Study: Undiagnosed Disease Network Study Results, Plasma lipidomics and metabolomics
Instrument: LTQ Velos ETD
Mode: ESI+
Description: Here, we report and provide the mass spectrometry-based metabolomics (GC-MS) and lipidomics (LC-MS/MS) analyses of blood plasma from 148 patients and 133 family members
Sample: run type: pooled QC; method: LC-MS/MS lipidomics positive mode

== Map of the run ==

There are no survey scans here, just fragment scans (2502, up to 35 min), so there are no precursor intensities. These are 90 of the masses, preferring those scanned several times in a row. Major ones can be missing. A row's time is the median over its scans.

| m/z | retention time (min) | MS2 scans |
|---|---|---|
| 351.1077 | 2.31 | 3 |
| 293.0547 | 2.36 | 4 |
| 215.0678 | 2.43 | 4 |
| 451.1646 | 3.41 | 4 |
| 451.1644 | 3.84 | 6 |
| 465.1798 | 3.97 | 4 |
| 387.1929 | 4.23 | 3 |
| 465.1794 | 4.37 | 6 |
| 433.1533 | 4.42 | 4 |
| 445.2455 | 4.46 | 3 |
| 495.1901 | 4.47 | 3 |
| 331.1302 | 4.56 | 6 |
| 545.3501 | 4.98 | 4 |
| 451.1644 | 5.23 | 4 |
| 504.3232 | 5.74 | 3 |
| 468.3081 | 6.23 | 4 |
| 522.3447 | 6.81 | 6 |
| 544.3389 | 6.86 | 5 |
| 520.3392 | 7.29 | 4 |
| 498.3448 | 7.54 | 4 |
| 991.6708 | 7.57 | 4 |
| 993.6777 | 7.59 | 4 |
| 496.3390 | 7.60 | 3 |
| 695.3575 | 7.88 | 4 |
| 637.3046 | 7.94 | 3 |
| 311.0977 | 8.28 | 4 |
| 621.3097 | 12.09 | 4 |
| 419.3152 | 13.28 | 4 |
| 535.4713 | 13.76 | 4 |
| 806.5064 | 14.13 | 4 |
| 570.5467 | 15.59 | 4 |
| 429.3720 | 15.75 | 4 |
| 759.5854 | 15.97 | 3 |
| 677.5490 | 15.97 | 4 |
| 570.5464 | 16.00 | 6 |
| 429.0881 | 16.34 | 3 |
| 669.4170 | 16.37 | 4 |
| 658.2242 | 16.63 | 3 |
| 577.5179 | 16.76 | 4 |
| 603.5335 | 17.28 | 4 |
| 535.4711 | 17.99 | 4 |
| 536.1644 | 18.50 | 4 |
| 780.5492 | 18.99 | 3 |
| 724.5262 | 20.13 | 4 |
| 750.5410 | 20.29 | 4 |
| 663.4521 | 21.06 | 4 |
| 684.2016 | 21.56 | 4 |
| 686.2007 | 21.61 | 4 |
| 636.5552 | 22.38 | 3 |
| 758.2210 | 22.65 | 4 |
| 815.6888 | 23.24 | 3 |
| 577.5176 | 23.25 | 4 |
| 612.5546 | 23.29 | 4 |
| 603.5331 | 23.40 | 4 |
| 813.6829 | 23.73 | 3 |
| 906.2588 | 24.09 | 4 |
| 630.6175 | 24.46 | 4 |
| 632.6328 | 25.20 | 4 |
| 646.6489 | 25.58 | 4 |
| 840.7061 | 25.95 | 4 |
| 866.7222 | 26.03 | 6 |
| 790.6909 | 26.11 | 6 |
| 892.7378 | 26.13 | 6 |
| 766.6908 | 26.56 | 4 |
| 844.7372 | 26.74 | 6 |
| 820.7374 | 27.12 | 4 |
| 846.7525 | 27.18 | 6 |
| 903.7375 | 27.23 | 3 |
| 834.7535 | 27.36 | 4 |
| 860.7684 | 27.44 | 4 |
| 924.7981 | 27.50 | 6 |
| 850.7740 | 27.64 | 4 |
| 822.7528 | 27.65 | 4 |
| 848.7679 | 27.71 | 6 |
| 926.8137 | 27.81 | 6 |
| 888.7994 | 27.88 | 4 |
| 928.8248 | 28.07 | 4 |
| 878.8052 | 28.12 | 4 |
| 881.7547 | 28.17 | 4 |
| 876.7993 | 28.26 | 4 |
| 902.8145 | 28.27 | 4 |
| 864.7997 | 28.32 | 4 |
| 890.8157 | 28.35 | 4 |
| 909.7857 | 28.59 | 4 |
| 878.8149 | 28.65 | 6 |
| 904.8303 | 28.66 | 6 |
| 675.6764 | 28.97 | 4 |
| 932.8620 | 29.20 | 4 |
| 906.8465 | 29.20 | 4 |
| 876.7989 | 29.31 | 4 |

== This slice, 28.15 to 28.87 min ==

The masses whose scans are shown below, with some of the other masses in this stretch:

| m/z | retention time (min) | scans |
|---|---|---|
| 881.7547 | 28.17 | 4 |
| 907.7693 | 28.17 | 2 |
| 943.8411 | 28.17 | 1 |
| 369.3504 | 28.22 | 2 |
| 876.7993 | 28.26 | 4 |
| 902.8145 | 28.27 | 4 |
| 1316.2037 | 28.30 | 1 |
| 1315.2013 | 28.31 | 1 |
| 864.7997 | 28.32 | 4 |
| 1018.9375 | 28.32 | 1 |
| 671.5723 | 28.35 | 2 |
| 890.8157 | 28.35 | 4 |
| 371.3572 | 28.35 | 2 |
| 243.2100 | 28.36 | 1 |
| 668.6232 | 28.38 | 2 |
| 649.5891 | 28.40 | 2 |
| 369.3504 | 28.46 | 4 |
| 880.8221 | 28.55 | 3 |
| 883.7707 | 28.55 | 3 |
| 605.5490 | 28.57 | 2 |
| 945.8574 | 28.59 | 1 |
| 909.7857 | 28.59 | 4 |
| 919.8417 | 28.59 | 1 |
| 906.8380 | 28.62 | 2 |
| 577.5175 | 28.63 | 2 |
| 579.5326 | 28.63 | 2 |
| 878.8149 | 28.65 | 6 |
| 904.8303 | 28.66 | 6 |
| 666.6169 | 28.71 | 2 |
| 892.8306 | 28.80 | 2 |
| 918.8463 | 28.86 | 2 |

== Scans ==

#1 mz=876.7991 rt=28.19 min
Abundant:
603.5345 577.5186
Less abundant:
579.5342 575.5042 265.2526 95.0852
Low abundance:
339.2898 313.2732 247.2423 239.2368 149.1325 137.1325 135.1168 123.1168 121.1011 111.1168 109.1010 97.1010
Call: triacylglycerol; TG 52:2; C55H102O6; [M+NH4]+.
Peaks: 95.0852: C7H11+; 97.1010: C7H13+; 109.1010: C8H13+; 121.1011: C9H13+; 123.1168: C9H15+; 135.1168: C10H15+; 239.2368: C16H31O+; 247.2423: C18H31+; 265.2526: C18H33O+; 575.5042: C37H67O4+; 577.5186: C37H69O4+; 579.5342: C37H71O4+; 603.5345: C39H71O4+

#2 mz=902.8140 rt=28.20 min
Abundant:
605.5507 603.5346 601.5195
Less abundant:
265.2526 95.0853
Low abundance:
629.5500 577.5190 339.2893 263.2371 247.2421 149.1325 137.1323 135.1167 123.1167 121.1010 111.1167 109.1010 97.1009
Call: [M+NH4]+ of TG 54:3, C57H104O6 (rule-based lipid annotation).
Peaks: 95.0853: C7H11+; 97.1009: C7H13+; 109.1010: C8H13+; 111.1167: C8H15+; 121.1010: C9H13+; 123.1167: C9H15+; 135.1167: C10H15+; 149.1325: C11H17+; 247.2421: C18H31+; 263.2371: C18H31O+; 265.2526: C18H33O+; 339.2893: C21H39O3+; 601.5195: C39H69O4+; 603.5346: C39H71O4+; 605.5507: C39H73O4+; 629.5500: C41H73O4+

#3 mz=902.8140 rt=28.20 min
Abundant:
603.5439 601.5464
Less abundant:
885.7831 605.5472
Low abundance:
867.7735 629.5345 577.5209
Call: Ion formula C57H108NO6+; adduct and structure open. Confidence 1.00. Class: Glycerolipids.

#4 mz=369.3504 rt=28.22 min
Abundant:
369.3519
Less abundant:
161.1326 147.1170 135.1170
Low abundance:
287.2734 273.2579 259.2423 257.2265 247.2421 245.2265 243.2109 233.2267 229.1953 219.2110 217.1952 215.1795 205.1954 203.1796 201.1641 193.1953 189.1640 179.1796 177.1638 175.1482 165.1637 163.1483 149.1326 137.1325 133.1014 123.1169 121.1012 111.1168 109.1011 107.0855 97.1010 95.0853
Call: Ion formula C27H45+; adduct and structure open. Confidence 1.00. Class: Steroids and steroid derivatives.
Peaks: 95.0853: C7H11+; 97.1010: C7H13+; 107.0855: C8H11+; 109.1011: C8H13+; 111.1168: C8H15+; 121.1012: C9H13+; 123.1169: C9H15+; 133.1014: C10H13+; 135.1170: C10H15+; 137.1325: C10H17+; 147.1170: C11H15+; 149.1326: C11H17+; 161.1326: C12H17+; 163.1483: C12H19+; 165.1637: C12H21+; 175.1482: C13H19+ loss of C14H26; 177.1638: C13H21+ loss of C14H24; 179.1796: C13H23+ loss of C14H22; 189.1640: C14H21+ loss of C13H24; 193.1953: C14H25+ loss of C13H20; 201.1641: C15H21+ loss of C12H24; 203.1796: C15H23+ loss of C12H22; 205.1954: C15H25+ loss of C12H20; 215.1795: C16H23+ loss of C11H22; 217.1952: C16H25+ loss of C11H20; 219.2110: C16H27+ loss of C11H18; 229.1953: C17H25+ loss of C10H20; 233.2267: C17H29+ loss of C10H16; 243.2109: C18H27+ loss of C9H18; 245.2265: C18H29+ loss of C9H16; 247.2421: C18H31+ loss of C9H14; 257.2265: C19H29+ loss of C8H16; 259.2423: C19H31+ loss of C8H14; 273.2579: C20H33+ loss of C7H12; 287.2734: C21H35+ loss of C6H10; 369.3519: C27H45+ (precursor)

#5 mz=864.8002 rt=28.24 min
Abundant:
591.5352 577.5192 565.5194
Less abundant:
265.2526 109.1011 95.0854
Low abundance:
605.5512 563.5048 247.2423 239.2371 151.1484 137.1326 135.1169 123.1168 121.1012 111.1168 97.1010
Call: [M+NH4]+ of TG 51:1, C54H102O6 (rule-based lipid annotation).
Peaks: 95.0854: C7H11+; 97.1010: C7H13+; 109.1011: C8H13+; 111.1168: C8H15+; 121.1012: C9H13+; 123.1168: C9H15+; 135.1169: C10H15+; 137.1326: C10H17+; 239.2371: C16H31O+; 265.2526: C18H33O+; 563.5048: C36H67O4+; 565.5194: C36H69O4+; 577.5192: C37H69O4+; 591.5352: C38H71O4+; 605.5512: C39H73O4+

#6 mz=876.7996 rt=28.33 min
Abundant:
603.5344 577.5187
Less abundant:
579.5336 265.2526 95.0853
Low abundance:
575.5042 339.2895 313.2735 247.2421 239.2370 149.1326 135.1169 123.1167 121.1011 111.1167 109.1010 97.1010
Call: Lipid: TG 52:2 (C55H102O6, [M+NH4]+).
Peaks: 95.0853: C7H11+; 97.1010: C7H13+; 109.1010: C8H13+; 121.1011: C9H13+; 123.1167: C9H15+; 135.1169: C10H15+; 239.2370: C16H31O+; 247.2421: C18H31+; 265.2526: C18H33O+; 313.2735: C19H37O3+; 339.2895: C21H39O3+; 575.5042: C37H67O4+; 577.5187: C37H69O4+; 579.5336: C37H71O4+; 603.5344: C39H71O4+

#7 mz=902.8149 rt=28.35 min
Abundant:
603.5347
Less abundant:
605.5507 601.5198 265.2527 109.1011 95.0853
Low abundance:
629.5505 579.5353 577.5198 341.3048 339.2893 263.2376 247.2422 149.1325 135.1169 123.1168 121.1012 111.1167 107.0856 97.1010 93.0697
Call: [M+NH4]+ of TG 54:3, C57H104O6 (rule-based lipid annotation). Only the total of carbons and double bonds is known.
Peaks: 95.0853: C7H11+; 97.1010: C7H13+; 109.1011: C8H13+; 121.1012: C9H13+; 123.1168: C9H15+; 135.1169: C10H15+; 247.2422: C18H31+; 265.2527: C18H33O+; 339.2893: C21H39O3+; 341.3048: C21H41O3+; 579.5353: C37H71O4+; 601.5198: C39H69O4+; 603.5347: C39H71O4+; 605.5507: C39H73O4+; 629.5505: C41H73O4+

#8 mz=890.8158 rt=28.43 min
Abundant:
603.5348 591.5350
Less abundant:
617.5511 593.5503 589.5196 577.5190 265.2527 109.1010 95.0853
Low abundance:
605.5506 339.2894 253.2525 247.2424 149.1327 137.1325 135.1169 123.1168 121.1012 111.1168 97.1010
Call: Lipid: TG 53:2 (C56H104O6, [M+NH4]+). Only the total of carbons and double bonds is known.
Peaks: 95.0853: C7H11+; 97.1010: C7H13+; 109.1010: C8H13+; 111.1168: C8H15+; 121.1012: C9H13+; 123.1168: C9H15+; 135.1169: C10H15+; 149.1327: C11H17+; 247.2424: C18H31+; 253.2525: C17H33O+; 265.2527: C18H33O+; 577.5190: C37H69O4+; 589.5196: C38H69O4+; 591.5350: C38H71O4+; 593.5503: C38H73O4+; 603.5348: C39H71O4+; 605.5506: C39H73O4+; 617.5511: C40H73O4+

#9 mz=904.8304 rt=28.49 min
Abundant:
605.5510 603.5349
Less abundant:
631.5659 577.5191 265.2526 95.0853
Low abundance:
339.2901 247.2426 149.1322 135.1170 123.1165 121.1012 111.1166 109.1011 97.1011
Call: triacylglycerol; TG 54:2; C57H106O6; [M+NH4]+. Sum composition; the individual chains are not resolved.
Peaks: 95.0853: C7H11+; 97.1011: C7H13+; 109.1011: C8H13+; 111.1166: C8H15+; 121.1012: C9H13+; 123.1165: C9H15+; 135.1170: C10H15+; 247.2426: C18H31+; 265.2526: C18H33O+; 577.5191: C37H69O4+; 603.5349: C39H71O4+; 605.5510: C39H73O4+; 631.5659: C41H75O4+

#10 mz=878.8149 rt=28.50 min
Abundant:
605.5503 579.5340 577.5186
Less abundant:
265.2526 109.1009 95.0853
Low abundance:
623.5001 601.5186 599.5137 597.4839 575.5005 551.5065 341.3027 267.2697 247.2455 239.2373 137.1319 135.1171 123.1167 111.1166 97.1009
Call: Level 3: TG 52:1 | C55H104O6 | [M+NH4]+.
Peaks: 95.0853: C7H11+; 97.1009: C7H13+; 109.1009: C8H13+; 123.1167: C9H15+; 135.1171: C10H15+; 137.1319: C10H17+; 239.2373: C16H31O+; 265.2526: C18H33O+; 577.5186: C37H69O4+; 579.5340: C37H71O4+; 605.5503: C39H73O4+

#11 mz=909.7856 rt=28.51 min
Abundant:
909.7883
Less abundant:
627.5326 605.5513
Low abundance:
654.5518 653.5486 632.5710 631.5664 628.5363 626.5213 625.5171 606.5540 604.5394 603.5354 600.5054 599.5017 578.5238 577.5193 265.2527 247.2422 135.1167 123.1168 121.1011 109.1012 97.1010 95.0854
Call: Comes out with scan 9, and the two masses fit one molecule, C57H106O6, as [M+NH4]+ there and [M+Na]+ here. So this ion is probably C57H106NaO6+.
Peaks: 95.0854: C7H11+; 97.1010: C7H13+; 109.1012: C8H13+; 121.1011: C9H13+; 265.2527: C18H33O+; 577.5193: C37H69O4+; 603.5354: C39H71O4+; 605.5513: C39H73O4+; 625.5171: C39H70NaO4+; 631.5664: C41H75O4+; 653.5486: C41H74NaO4+; 909.7883: C57H106NaO6+ (precursor)

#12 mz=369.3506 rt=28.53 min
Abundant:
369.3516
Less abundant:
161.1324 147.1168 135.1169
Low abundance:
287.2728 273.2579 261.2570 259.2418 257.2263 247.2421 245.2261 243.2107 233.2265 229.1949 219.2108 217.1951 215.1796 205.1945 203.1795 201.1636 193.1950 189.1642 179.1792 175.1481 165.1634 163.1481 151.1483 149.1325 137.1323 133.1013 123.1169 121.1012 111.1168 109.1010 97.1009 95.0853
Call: Ion formula C27H45+; adduct and structure open. Confidence 1.00. Class: Steroids and steroid derivatives.
Peaks: 95.0853: C7H11+; 97.1009: C7H13+; 109.1010: C8H13+; 111.1168: C8H15+; 121.1012: C9H13+; 123.1169: C9H15+; 133.1013: C10H13+; 135.1169: C10H15+; 137.1323: C10H17+; 147.1168: C11H15+; 149.1325: C11H17+; 151.1483: C11H19+; 161.1324: C12H17+; 163.1481: C12H19+; 165.1634: C12H21+; 175.1481: C13H19+ loss of C14H26; 179.1792: C13H23+ loss of C14H22; 189.1642: C14H21+ loss of C13H24; 193.1950: C14H25+ loss of C13H20; 201.1636: C15H21+ loss of C12H24; 203.1795: C15H23+ loss of C12H22; 205.1945: C15H25+ loss of C12H20; 215.1796: C16H23+ loss of C11H22; 217.1951: C16H25+ loss of C11H20; 219.2108: C16H27+ loss of C11H18; 229.1949: C17H25+ loss of C10H20; 233.2265: C17H29+ loss of C10H16; 243.2107: C18H27+ loss of C9H18; 245.2261: C18H29+ loss of C9H16; 247.2421: C18H31+ loss of C9H14; 257.2263: C19H29+ loss of C8H16; 259.2418: C19H31+ loss of C8H14; 261.2570: C19H33+ loss of C8H12; 273.2579: C20H33+ loss of C7H12; 287.2728: C21H35+ loss of C6H10; 369.3516: C27H45+ (precursor)

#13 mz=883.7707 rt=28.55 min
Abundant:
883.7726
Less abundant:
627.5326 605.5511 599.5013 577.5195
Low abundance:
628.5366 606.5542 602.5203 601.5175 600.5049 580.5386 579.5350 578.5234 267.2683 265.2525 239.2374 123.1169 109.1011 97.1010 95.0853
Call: C55H104NaO6+; most likely C55H104O6 as [M+Na]+. No structure assigned. Confidence 0.99. Class: Glycerolipids.
Peaks: 95.0853: C7H11+; 97.1010: C7H13+; 109.1011: C8H13+; 123.1169: C9H15+; 239.2374: C16H31O+; 265.2525: C18H33O+; 267.2683: C18H35O+; 577.5195: C37H69O4+; 579.5350: C37H71O4+; 599.5013: C37H68NaO4+; 605.5511: C39H73O4+; 627.5326: C39H72NaO4+; 883.7726: C55H104NaO6+ (precursor)

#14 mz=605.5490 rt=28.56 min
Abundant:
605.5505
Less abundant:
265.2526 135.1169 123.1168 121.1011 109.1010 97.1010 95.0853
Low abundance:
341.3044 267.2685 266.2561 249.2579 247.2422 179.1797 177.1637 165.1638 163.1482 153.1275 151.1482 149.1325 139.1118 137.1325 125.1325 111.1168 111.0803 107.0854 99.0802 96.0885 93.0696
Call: Ion formula C39H73O4+; adduct and structure open. Confidence 0.96. Class: Glycerolipids.
Peaks: 93.0696: C7H9+; 95.0853: C7H11+; 97.1010: C7H13+; 107.0854: C8H11+; 109.1010: C8H13+; 111.0803: C7H11O+; 111.1168: C8H15+; 121.1011: C9H13+; 123.1168: C9H15+; 125.1325: C9H17+; 135.1169: C10H15+; 137.1325: C10H17+; 139.1118: C9H15O+; 149.1325: C11H17+; 151.1482: C11H19+; 153.1275: C10H17O+; 163.1482: C12H19+; 165.1638: C12H21+; 177.1637: C13H21+; 247.2422: C18H31+; 249.2579: C18H33+; 265.2526: C18H33O+; 267.2685: C18H35O+; 341.3044: C21H41O3+; 605.5505: C39H73O4+ (precursor)

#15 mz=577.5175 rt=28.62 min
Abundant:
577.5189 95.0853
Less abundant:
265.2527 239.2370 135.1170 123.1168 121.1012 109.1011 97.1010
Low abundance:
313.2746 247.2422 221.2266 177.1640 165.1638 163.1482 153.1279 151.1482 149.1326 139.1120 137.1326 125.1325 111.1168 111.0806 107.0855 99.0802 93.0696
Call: Ion formula C37H69O4+; adduct and structure open. Confidence 1.00. Class: Glycerolipids.
Peaks: 93.0696: C7H9+; 95.0853: C7H11+; 97.1010: C7H13+; 107.0855: C8H11+; 109.1011: C8H13+; 111.0806: C7H11O+; 111.1168: C8H15+; 121.1012: C9H13+; 123.1168: C9H15+; 125.1325: C9H17+; 135.1170: C10H15+; 137.1326: C10H17+; 139.1120: C9H15O+; 149.1326: C11H17+; 151.1482: C11H19+; 153.1279: C10H17O+; 163.1482: C12H19+; 165.1638: C12H21+; 221.2266: C16H29+; 239.2370: C16H31O+; 247.2422: C18H31+; 265.2527: C18H33O+; 313.2746: C19H37O3+; 577.5189: C37H69O4+ (precursor)

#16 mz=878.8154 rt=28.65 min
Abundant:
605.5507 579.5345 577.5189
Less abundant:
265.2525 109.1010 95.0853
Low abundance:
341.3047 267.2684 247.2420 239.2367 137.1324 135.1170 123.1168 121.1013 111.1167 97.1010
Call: Lipid: TG 52:1 (C55H104O6, [M+NH4]+).
Peaks: 95.0853: C7H11+; 97.1010: C7H13+; 109.1010: C8H13+; 111.1167: C8H15+; 121.1013: C9H13+; 123.1168: C9H15+; 135.1170: C10H15+; 137.1324: C10H17+; 239.2367: C16H31O+; 265.2525: C18H33O+; 267.2684: C18H35O+; 577.5189: C37H69O4+; 579.5345: C37H71O4+; 605.5507: C39H73O4+

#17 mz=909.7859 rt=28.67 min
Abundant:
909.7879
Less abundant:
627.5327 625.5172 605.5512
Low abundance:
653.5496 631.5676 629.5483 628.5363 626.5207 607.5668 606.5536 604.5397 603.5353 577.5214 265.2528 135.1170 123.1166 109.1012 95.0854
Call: Elutes with scan 9, and together they fit one molecule, C57H106O6, as [M+NH4]+ there and [M+Na]+ here. So this ion is probably C57H106NaO6+.
Peaks: 95.0854: C7H11+; 109.1012: C8H13+; 123.1166: C9H15+; 135.1170: C10H15+; 265.2528: C18H33O+; 577.5214: C37H69O4+; 603.5353: C39H71O4+; 605.5512: C39H73O4+; 607.5668: C39H75O4+; 625.5172: C39H70NaO4+; 631.5676: C41H75O4+; 653.5496: C41H74NaO4+; 909.7879: C57H106NaO6+ (precursor)

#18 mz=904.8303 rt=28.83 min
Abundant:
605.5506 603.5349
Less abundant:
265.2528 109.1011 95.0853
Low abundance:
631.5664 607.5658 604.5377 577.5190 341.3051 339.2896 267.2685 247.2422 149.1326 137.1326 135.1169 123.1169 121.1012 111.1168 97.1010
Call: triacylglycerol; TG 54:2; C57H106O6; [M+NH4]+. Only the total of carbons and double bonds is known.
Peaks: 95.0853: C7H11+; 97.1010: C7H13+; 109.1011: C8H13+; 111.1168: C8H15+; 121.1012: C9H13+; 123.1169: C9H15+; 135.1169: C10H15+; 149.1326: C11H17+; 247.2422: C18H31+; 265.2528: C18H33O+; 267.2685: C18H35O+; 339.2896: C21H39O3+; 341.3051: C21H41O3+; 577.5190: C37H69O4+; 603.5349: C39H71O4+; 605.5506: C39H73O4+; 607.5658: C39H75O4+; 631.5664: C41H75O4+

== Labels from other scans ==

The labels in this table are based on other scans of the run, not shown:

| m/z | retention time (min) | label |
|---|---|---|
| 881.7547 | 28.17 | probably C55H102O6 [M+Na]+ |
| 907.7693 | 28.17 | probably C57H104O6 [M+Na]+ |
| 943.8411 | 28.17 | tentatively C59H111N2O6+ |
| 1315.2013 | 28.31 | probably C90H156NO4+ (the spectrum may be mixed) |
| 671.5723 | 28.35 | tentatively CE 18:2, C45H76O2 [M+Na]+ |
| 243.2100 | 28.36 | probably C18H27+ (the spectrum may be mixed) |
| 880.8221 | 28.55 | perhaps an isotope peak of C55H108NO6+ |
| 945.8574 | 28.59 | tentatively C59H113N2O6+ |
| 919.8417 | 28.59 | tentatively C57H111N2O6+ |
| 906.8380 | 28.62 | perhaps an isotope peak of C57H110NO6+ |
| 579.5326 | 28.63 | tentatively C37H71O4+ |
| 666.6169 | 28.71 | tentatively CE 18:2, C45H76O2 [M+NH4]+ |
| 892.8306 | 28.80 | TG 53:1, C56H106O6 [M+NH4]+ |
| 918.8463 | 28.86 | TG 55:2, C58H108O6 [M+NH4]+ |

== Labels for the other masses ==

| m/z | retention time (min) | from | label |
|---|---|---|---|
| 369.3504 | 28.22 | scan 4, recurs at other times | C27H45+ (perhaps background, or a peak's tail) |
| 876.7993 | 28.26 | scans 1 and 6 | TG 52:2, C55H102O6 [M+NH4]+ |
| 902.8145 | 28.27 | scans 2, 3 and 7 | TG 54:3, C57H104O6 [M+NH4]+ |
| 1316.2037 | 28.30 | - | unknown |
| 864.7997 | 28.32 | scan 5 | TG 51:1, C54H102O6 [M+NH4]+ |
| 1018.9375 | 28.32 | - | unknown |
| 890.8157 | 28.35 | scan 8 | TG 53:2, C56H104O6 [M+NH4]+ |
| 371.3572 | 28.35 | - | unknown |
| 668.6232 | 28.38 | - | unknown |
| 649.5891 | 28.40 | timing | probably [M+H]+ of the molecule that gives 671.5723 (tentatively CE 18:2) |
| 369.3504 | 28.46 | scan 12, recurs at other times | C27H45+ (perhaps background, or a peak's tail) |
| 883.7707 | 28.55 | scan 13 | probably C55H104O6 [M+Na]+ |
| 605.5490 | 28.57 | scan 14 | C39H73O4+ |
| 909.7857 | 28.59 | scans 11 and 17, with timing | probably [M+Na]+ of the molecule that gives 904.8303 (TG 54:2) |
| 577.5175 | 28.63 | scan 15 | C37H69O4+ |
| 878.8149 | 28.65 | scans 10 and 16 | TG 52:1, C55H104O6 [M+NH4]+ |
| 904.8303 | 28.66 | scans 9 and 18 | TG 54:2, C57H106O6 [M+NH4]+ |

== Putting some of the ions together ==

- At 28.35 min, 2 masses probably come from one molecule, tentatively CE 18:2 (C45H76O2): 671.5723 [M+Na]+ and 649.5891 [M+H]+.
- At 28.66 min, 2 masses probably come from one molecule, TG 54:2 (C57H106O6): 904.8303 [M+NH4]+ and 909.7857 [M+Na]+.